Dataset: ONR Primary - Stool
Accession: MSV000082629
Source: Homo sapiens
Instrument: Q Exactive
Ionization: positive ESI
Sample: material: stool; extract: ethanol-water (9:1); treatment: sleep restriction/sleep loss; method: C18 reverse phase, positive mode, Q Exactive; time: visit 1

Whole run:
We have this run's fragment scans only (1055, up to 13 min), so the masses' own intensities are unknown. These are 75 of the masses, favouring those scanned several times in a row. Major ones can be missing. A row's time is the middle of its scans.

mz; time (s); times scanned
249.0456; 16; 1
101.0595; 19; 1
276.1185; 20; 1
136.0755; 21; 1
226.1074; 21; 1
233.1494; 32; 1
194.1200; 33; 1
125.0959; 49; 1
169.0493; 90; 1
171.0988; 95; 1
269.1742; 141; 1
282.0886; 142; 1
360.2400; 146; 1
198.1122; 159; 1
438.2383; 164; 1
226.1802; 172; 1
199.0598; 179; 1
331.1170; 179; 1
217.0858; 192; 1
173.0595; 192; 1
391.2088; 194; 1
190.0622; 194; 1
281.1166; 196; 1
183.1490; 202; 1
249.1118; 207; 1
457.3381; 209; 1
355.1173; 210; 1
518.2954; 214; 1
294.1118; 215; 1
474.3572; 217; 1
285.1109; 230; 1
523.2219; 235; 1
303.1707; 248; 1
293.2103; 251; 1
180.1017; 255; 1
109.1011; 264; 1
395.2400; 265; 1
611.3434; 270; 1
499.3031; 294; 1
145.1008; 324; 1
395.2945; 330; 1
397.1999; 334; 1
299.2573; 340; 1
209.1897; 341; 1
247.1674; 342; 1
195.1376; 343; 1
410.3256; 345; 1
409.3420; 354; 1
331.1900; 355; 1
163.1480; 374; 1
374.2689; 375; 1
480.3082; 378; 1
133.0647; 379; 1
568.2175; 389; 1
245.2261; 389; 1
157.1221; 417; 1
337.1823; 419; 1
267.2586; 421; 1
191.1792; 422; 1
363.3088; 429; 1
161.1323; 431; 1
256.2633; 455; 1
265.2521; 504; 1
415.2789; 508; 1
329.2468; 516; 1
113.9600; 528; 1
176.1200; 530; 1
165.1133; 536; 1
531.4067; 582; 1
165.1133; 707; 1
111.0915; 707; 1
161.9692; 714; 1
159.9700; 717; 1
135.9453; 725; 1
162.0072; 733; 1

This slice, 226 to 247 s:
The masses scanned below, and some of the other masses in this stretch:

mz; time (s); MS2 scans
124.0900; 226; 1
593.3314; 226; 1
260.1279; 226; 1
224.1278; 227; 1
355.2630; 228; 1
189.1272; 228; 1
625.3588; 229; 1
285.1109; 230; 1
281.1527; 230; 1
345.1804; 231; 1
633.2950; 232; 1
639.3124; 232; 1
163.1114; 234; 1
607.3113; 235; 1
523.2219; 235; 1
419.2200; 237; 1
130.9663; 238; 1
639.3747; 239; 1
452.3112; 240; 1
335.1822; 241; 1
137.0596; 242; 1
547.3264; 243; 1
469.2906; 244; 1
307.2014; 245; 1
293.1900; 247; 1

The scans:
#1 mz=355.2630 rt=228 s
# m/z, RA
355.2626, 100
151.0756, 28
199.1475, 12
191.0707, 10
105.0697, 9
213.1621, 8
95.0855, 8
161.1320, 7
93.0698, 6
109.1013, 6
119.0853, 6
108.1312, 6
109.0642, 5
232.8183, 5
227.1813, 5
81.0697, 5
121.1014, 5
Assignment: Ion formula probably C24H35O2+.
Assigned peaks: m/z 355.2626 C24H35O2+ precursor | m/z 199.1475 C15H19+ (C9H16O2 lost) | m/z 161.1320 C12H17+ (C12H18O2 lost) | m/z 151.0756 C9H11O2+ | m/z 121.1014 C9H13+ | m/z 119.0853 C9H11+ | m/z 109.1013 C8H13+ | m/z 109.0642 C7H9O+ | m/z 105.0697 C8H9+ | m/z 95.0855 C7H11+ | m/z 93.0698 C7H9+ | m/z 81.0697 C6H9+

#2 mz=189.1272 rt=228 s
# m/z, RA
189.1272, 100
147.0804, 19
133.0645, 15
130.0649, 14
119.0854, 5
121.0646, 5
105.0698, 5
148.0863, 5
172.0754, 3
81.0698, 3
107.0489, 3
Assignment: Composition C13H17O+; not identified further.
Assigned peaks: m/z 189.1272 C13H17O+ precursor | m/z 147.0804 C10H11O+ (C3H6 lost) | m/z 133.0645 C9H9O+ (C4H8 lost) | m/z 121.0646 C8H9O+ (C5H8 lost) | m/z 119.0854 C9H11+ (C4H6O lost) | m/z 107.0489 C7H7O+ (C6H10 lost) | m/z 105.0698 C8H9+ (C5H8O lost) | m/z 81.0698 C6H9+ (C7H8O lost)

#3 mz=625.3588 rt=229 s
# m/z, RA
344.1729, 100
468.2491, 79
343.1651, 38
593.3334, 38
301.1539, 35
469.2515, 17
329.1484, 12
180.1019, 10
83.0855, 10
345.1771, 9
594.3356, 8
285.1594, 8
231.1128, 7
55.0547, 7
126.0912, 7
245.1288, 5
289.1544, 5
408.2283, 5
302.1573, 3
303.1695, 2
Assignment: Likely formula C34H48N4O7 ([M+H]+, ion C34H49N4O7+). Likely class: Tetrapyrroles and derivatives.
Assigned peaks: m/z 593.3334 C33H45N4O6+ (CH4O lost) | m/z 468.2491 C26H34N3O5+ (C8H15NO2 lost) | m/z 408.2283 C24H30N3O3+ | m/z 344.1729 C19H24N2O4+• | m/z 343.1651 C19H23N2O4+ | m/z 329.1484 C18H21N2O4+ | m/z 301.1539 C17H21N2O3+ | m/z 289.1544 C16H21N2O3+ | m/z 285.1594 C17H21N2O2+ | m/z 245.1288 C14H17N2O2+ | m/z 231.1128 C13H15N2O2+ | m/z 180.1019 C10H14NO2+ | m/z 126.0912 C7H12NO+ | m/z 83.0855 C6H11+ | m/z 55.0547 C4H7+

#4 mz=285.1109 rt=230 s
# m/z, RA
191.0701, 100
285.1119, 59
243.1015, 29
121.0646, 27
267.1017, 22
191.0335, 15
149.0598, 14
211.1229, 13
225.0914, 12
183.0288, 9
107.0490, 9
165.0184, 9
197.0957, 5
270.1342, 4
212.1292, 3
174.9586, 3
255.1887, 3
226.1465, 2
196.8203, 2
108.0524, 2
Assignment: Ion formula probably C17H17O4+.
Assigned peaks: m/z 285.1119 C17H17O4+ precursor | m/z 267.1017 C17H15O3+ (H2O lost) | m/z 243.1015 C15H15O3+ (C2H2O lost) | m/z 225.0914 C15H13O2+ (C2H4O2 lost) | m/z 197.0957 C14H13O+ (C3H4O3 lost) | m/z 191.0701 C11H11O3+ (C6H6O lost) | m/z 191.0335 C10H7O4+ (C7H10 lost) | m/z 165.0184 C8H5O4+ (C9H12 lost) | m/z 149.0598 C9H9O2+ (C8H8O2 lost) | m/z 121.0646 C8H9O+ (C9H8O3 lost) | m/z 107.0490 C7H7O+ (C10H10O3 lost)

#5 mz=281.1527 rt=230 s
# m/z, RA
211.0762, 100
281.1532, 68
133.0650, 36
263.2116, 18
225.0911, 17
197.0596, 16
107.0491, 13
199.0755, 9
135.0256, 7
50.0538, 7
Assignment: Likely formula C19H20O2 ([M+H]+, ion C19H21O2+). This scan alone may not settle the call.
Assigned peaks: m/z 281.1532 C19H21O2+ precursor | m/z 225.0911 C15H13O2+ (C4H8 lost) | m/z 211.0762 C14H11O2+ (C5H10 lost) | m/z 199.0755 C13H11O2+ (C6H10 lost) | m/z 197.0596 C13H9O2+ (C6H12 lost) | m/z 133.0650 C9H9O+ (C10H12O lost) | m/z 107.0491 C7H7O+ (C12H14O lost)

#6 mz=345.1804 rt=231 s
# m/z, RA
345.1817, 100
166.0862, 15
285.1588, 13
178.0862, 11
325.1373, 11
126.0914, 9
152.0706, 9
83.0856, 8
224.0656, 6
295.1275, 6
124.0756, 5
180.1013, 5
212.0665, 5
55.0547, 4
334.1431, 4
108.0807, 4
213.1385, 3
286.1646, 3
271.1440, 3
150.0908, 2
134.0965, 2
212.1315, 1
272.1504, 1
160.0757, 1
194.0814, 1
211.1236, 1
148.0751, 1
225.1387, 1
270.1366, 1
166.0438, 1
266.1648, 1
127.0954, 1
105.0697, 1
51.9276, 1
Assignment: Ion formula probably C19H25N2O4+.
Assigned peaks: m/z 345.1817 C19H25N2O4+ precursor | m/z 285.1588 C17H21N2O2+ (C2H4O2 lost) | m/z 271.1440 C16H19N2O2+ (C3H6O2 lost) | m/z 225.1387 C15H17N2+ (C4H8O4 lost) | m/z 213.1385 C14H17N2+ (C5H8O4 lost) | m/z 211.1236 C14H15N2+ (C5H10O4 lost) | m/z 194.0814 C10H12NO3+ (C9H13NO lost) | m/z 180.1013 C10H14NO2+ (C9H11NO2 lost) | m/z 178.0862 C10H12NO2+ (C9H13NO2 lost) | m/z 166.0862 C9H12NO2+ (C10H13NO2 lost) | m/z 160.0757 C10H10NO+ (C9H15NO3 lost) | m/z 152.0706 C8H10NO2+ (C11H15NO2 lost) | m/z 150.0908 C9H12NO+ (C10H13NO3 lost) | m/z 148.0751 C9H10NO+ (C10H15NO3 lost) | m/z 134.0965 C9H12N+ | m/z 126.0914 C7H12NO+ | m/z 124.0756 C7H10NO+ | m/z 108.0807 C7H10N+ | m/z 105.0697 C8H9+ | m/z 83.0856 C6H11+ | m/z 55.0547 C4H7+
Structure candidates for C19H24N2O4 [M+H]+, most likely first: CC1=NC(=Cc2[nH]c(C)c(CCC(=O)O)c2C)C(C)=C1CCC(=O)O: 26% | none of these: 74%

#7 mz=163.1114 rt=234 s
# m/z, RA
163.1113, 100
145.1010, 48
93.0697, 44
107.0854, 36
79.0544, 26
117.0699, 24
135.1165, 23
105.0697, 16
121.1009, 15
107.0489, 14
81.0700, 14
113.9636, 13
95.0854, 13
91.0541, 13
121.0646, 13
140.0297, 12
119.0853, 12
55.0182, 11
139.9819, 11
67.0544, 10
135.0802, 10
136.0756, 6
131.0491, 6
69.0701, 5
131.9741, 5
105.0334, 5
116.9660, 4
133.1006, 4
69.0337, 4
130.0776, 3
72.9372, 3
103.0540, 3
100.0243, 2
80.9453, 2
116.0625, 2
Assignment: Composition C11H15O+; not identified further. Possibly formed in the source.
Assigned peaks: m/z 163.1113 C11H15O+ precursor | m/z 145.1010 C11H13+ (H2O lost) | m/z 135.1165 C10H15+ (CO lost) | m/z 135.0802 C9H11O+ (C2H4 lost) | m/z 133.1006 C10H13+ (CH2O lost) | m/z 121.1009 C9H13+ (C2H2O lost) | m/z 121.0646 C8H9O+ (C3H6 lost) | m/z 119.0853 C9H11+ (C2H4O lost) | m/z 117.0699 C9H9+ (C2H6O lost) | m/z 107.0854 C8H11+ (C3H4O lost) | m/z 107.0489 C7H7O+ (C4H8 lost) | m/z 105.0697 C8H9+ (C3H6O lost) | m/z 105.0334 C7H5O+ (C4H10 lost) | m/z 103.0540 C8H7+ (C3H8O lost) | m/z 95.0854 C7H11+ (C4H4O lost) | m/z 93.0697 C7H9+ (C4H6O lost) | m/z 91.0541 C7H7+ (C4H8O lost) | m/z 81.0700 C6H9+ (C5H6O lost) | m/z 79.0544 C6H7+ (C5H8O lost) | m/z 69.0701 C5H9+ (C6H6O lost) | m/z 69.0337 C4H5O+ (C7H10 lost) | m/z 67.0544 C5H7+ (C6H8O lost) | m/z 55.0182 C3H3O+ (C8H12 lost)

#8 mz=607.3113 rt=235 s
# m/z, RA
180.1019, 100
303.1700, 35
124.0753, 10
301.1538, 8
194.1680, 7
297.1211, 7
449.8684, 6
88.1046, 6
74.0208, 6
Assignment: Likely formula C33H42N4O7 ([M+H]+, ion C33H43N4O7+).
Assigned peaks: m/z 303.1700 C17H23N2O3+ | m/z 301.1538 C17H21N2O3+ | m/z 180.1019 C10H14NO2+ | m/z 124.0753 C7H10NO+

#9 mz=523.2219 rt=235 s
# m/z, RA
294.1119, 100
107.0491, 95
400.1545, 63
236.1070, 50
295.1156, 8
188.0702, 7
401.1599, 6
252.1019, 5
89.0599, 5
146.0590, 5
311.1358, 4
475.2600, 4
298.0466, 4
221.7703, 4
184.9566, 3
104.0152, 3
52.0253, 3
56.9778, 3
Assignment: Ion formula probably C32H31N2O5+.
Assigned peaks: m/z 400.1545 C25H22NO4+ (C7H9NO lost) | m/z 294.1119 C18H16NO3+ | m/z 252.1019 C16H14NO2+ | m/z 236.1070 C16H14NO+ | m/z 188.0702 C11H10NO2+ | m/z 107.0491 C7H7O+

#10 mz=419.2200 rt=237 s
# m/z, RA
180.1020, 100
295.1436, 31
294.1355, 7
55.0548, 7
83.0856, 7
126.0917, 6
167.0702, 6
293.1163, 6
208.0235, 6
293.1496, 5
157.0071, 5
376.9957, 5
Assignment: Low-mass fragments fit 126.0917 C7H12NO+, 83.0856 C6H11+.

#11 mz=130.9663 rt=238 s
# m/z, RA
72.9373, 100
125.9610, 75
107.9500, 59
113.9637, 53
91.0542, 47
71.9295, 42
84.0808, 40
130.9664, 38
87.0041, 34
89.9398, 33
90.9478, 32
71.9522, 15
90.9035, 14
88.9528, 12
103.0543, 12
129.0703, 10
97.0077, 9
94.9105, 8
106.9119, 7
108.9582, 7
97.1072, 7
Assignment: Likely inorganic or metal-containing ion.

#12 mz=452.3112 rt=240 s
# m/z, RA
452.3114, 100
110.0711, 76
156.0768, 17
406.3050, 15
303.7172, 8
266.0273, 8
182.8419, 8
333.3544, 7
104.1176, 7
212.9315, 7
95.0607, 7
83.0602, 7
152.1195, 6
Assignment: Likely formula C24H41N3O5 ([M+H]+, ion C24H42N3O5+). Likely class: Carboxylic acids and derivatives.
Assigned peaks: m/z 452.3114 C24H42N3O5+ precursor | m/z 406.3050 C23H40N3O3+ (CH2O2 lost) | m/z 156.0768 C6H10N3O2+ | m/z 110.0711 C5H8N3+ | m/z 104.1176 C4H14N3+ | m/z 95.0607 C5H7N2+ | m/z 83.0602 C4H7N2+
Structure candidates for C24H41N3O5 [M+H]+, most likely first: O=C(O)CCCCCCCCCCCCCCCCC(=O)NC(Cc1cnc[nH]1)C(=O)O (in silico): 13% | O=C(CCCCCCCC1OC1CCCCCCCCO)NC(Cc1cnc[nH]1)C(=O)O (in silico): 6% | none of these: 81%

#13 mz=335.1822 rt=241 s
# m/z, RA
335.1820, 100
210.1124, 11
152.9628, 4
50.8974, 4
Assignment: Ion formula probably C17H28NaO5+. Another ion of the same compound would help confirm this.

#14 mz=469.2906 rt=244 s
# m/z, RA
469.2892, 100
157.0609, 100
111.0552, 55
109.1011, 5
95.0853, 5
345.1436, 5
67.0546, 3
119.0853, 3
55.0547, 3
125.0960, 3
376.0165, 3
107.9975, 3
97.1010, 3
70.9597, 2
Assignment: Low-mass fragments fit 157.0609 C6H9N2O3+, 111.0552 C5H7N2O+, 109.1011 C8H13+.

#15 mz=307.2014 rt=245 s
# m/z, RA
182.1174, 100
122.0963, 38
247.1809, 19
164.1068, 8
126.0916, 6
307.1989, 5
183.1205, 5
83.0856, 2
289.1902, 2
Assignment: Ion formula probably C17H27N2O3+.
Assigned peaks: m/z 307.1989 C17H27N2O3+ precursor | m/z 247.1809 C15H23N2O+ (C2H4O2 lost) | m/z 182.1174 C10H16NO2+ (C7H11NO lost) | m/z 164.1068 C10H14NO+ (C7H13NO2 lost) | m/z 126.0916 C7H12NO+ (C10H15NO2 lost) | m/z 122.0963 C8H12N+ (C9H15NO3 lost)

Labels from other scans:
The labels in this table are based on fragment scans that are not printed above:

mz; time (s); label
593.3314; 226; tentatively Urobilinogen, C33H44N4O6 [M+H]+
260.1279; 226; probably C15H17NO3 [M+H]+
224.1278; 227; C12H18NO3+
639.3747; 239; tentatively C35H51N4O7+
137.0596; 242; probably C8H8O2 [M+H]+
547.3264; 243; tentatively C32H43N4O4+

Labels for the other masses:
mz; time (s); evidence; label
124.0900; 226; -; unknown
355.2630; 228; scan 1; tentatively C24H35O2+
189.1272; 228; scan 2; C13H17O+
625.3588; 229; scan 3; probably C34H48N4O7 [M+H]+
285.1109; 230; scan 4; tentatively C17H17O4+
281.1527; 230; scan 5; probably C19H20O2 [M+H]+
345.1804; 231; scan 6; tentatively C19H25N2O4+
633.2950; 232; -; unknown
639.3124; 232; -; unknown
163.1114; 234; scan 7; C11H15O+
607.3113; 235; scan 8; probably C33H42N4O7 [M+H]+
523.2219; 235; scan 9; tentatively C32H31N2O5+
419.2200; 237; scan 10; unknown
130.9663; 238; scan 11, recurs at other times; probably an inorganic or metal-containing ion (perhaps background, or a peak's tail)
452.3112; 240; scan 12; probably C24H41N3O5 [M+H]+
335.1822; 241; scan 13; tentatively C17H28NaO5+
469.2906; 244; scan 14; unknown
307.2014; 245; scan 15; tentatively C17H27N2O3+
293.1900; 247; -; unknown